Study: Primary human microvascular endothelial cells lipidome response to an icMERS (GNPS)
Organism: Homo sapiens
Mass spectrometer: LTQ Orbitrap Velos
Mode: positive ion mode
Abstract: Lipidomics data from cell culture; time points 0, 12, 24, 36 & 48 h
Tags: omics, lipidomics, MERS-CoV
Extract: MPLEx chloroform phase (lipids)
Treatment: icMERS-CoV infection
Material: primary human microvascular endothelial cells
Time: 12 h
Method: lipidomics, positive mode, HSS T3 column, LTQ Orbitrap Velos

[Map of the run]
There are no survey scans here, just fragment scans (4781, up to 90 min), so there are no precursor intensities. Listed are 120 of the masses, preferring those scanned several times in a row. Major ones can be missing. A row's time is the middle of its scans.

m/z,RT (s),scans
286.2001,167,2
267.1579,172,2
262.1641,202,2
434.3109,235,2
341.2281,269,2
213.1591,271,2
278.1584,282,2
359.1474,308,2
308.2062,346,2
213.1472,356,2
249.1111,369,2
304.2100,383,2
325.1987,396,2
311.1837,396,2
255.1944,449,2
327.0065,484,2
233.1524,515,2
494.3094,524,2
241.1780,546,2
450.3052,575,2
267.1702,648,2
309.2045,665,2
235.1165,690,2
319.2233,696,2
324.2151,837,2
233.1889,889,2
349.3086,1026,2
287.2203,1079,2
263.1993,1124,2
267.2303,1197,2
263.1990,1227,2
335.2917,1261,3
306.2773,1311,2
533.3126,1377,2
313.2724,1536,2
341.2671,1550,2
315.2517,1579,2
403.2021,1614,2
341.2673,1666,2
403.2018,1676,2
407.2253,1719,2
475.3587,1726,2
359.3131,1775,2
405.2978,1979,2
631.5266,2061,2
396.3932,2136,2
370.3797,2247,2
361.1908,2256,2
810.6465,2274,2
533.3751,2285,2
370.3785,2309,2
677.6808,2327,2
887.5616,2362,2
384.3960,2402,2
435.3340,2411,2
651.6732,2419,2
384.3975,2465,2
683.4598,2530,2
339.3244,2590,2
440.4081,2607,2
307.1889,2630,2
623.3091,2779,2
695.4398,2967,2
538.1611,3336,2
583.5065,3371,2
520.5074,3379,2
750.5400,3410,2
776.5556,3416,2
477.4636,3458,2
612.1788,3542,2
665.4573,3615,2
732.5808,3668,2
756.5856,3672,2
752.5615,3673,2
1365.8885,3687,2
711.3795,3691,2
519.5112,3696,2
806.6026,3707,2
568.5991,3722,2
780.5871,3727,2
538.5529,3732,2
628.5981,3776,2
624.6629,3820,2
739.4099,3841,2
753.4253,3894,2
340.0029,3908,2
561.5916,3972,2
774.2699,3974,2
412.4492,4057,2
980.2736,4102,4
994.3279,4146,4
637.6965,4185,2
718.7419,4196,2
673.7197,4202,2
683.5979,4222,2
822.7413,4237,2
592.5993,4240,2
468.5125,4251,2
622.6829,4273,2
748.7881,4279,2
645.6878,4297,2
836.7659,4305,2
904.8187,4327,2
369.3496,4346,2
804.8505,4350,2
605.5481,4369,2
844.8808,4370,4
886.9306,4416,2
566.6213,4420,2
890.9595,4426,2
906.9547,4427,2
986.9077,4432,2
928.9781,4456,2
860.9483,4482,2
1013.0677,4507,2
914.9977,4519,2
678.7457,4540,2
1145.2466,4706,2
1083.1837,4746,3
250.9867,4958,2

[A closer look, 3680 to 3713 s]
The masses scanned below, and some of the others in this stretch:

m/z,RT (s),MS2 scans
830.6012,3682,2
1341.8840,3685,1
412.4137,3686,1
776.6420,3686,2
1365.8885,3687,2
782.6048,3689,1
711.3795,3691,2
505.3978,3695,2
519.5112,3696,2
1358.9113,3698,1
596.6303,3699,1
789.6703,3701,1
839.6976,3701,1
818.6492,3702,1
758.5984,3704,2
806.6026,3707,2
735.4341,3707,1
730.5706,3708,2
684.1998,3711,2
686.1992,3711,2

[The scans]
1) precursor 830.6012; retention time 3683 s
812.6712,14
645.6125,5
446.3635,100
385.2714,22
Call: Tentative composition C49H85NO7P+.
Peaks: m/z 446.3635 C28H48NO3+; m/z 645.6125 C43H81O3+

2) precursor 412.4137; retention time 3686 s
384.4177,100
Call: Composition C26H54NO2+; not identified further.
Peaks: m/z 384.4177 C25H54NO+

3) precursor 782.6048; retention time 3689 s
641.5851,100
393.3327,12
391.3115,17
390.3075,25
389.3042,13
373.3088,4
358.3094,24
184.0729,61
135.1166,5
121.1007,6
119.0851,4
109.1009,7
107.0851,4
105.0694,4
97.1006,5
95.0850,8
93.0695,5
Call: Composition C45H85NO7P+; not identified further.
Peaks: m/z 93.0695 C7H9+; m/z 95.0850 C7H11+; m/z 97.1006 C7H13+; m/z 105.0694 C8H9+; m/z 107.0851 C8H11+; m/z 109.1009 C8H13+; m/z 119.0851 C9H11+; m/z 121.1007 C9H13+; m/z 135.1166 C10H15+; m/z 184.0729 C5H15NO4P+; m/z 358.3094 C24H40NO+; m/z 373.3088 C25H41O2+; m/z 389.3042 C25H41O3+; m/z 641.5851 C43H77O3+

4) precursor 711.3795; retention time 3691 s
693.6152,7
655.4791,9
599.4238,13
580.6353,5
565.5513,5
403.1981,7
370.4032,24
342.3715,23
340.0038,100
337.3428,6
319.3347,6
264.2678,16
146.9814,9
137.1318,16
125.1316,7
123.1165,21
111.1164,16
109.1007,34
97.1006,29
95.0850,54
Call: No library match. No formula scored well. Small ions: 137.1318 C10H17+, 125.1316 C9H17+, 123.1165 C9H15+, 111.1164 C8H15+, 109.1007 C8H13+, 97.1006 C7H13+, 95.0850 C7H11+.

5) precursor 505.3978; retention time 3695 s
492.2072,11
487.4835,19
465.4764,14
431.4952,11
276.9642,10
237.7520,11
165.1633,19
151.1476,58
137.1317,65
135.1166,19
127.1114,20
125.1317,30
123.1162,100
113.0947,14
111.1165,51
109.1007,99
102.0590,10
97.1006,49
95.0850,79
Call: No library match. No formula scored well. Small ions: 165.1633 C12H21+, 151.1476 C11H19+, 137.1317 C10H17+, 135.1166 C10H15+, 127.1114 C8H15O+, 125.1317 C9H17+, 123.1162 C9H15+, 111.1165 C8H15+, 109.1007 C8H13+, 97.1006 C7H13+, 95.0850 C7H11+.

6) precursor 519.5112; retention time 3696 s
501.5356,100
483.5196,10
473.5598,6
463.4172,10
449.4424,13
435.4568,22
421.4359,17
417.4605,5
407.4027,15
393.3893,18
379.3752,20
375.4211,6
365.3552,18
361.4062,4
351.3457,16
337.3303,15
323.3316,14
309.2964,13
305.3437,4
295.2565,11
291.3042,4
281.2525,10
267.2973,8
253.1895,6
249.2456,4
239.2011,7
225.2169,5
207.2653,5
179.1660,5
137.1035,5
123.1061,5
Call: Tentative composition C35H67O2+. A better scan would help confirm this. Some main peaks are unassigned, so the spectrum may be mixed.

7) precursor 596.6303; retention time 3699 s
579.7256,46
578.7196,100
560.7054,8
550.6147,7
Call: Tentative composition C39H82NO2+. A better scan would help confirm this.

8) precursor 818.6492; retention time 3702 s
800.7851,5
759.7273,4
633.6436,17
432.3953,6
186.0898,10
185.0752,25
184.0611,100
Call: Tentative composition C46H91NO8P+. What was isolated is the M+2 isotope of that ion.

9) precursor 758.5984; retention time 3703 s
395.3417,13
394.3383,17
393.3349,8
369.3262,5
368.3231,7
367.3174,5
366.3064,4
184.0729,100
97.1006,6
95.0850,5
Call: Tentative composition C43H85NO7P+.
Peaks: m/z 95.0850 C7H11+; m/z 97.1006 C7H13+; m/z 184.0729 C5H15NO4P+; m/z 393.3349 C25H45O3+

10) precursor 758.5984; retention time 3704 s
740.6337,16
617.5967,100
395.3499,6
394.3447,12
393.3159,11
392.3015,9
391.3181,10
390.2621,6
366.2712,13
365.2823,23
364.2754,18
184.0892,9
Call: Tentative composition C43H85NO7P+. A better scan would help confirm this.
Peaks: m/z 390.2621 C23H36NO4+; m/z 391.3181 C25H43O3+; m/z 393.3159 C28H41O+; m/z 395.3499 C25H47O3+; m/z 617.5967 C38H82O3P+

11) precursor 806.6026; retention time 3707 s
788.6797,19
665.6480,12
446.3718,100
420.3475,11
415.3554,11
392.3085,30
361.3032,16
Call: Tentative composition C47H85NO7P+.
Peaks: m/z 415.3554 C28H47O2+; m/z 420.3475 C26H46NO3+; m/z 446.3718 C29H50O3+•; m/z 665.6480 C46H83NO+•

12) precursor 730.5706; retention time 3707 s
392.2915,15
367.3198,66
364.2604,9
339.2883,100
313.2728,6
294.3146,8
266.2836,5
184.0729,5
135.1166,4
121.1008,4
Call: Composition C41H81NO7P+; not identified further.
Peaks: m/z 121.1008 C9H13+; m/z 135.1166 C10H15+; m/z 184.0729 C5H15NO4P+; m/z 266.2836 C18H36N+; m/z 294.3146 C20H40N+; m/z 313.2728 C19H37O3+; m/z 339.2883 C21H39O3+; m/z 367.3198 C23H43O3+

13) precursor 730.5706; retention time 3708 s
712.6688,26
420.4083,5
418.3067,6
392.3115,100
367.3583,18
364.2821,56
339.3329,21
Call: Composition C41H81NO7P+; not identified further. A better scan would help confirm this.

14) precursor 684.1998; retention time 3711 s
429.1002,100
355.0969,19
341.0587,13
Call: Reads as siloxane background ion. A better scan would help confirm this.

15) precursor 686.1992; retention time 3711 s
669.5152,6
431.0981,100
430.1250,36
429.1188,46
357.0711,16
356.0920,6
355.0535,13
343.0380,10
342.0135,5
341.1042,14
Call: Reads as siloxane background ion. A better scan would help confirm this.

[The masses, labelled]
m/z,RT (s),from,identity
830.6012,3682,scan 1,tentatively C49H85NO7P+
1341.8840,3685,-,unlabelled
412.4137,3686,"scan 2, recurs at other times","C26H54NO2+ (perhaps background, or a peak's tail)"
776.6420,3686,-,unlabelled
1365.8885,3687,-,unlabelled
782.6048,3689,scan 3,C45H85NO7P+
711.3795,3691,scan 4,unlabelled
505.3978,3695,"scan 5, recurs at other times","unlabelled (perhaps background, or a peak's tail)"
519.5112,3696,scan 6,tentatively C35H67O2+ (the spectrum may be mixed)
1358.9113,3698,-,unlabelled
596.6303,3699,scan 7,tentatively C39H82NO2+
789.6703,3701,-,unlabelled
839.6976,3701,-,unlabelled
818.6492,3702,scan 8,perhaps an isotope peak of C46H91NO8P+
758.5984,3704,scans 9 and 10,tentatively C43H85NO7P+
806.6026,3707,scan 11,tentatively C47H85NO7P+
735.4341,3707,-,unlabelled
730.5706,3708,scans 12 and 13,C41H81NO7P+
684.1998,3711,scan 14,probably a siloxane background ion
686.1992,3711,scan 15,probably a siloxane background ion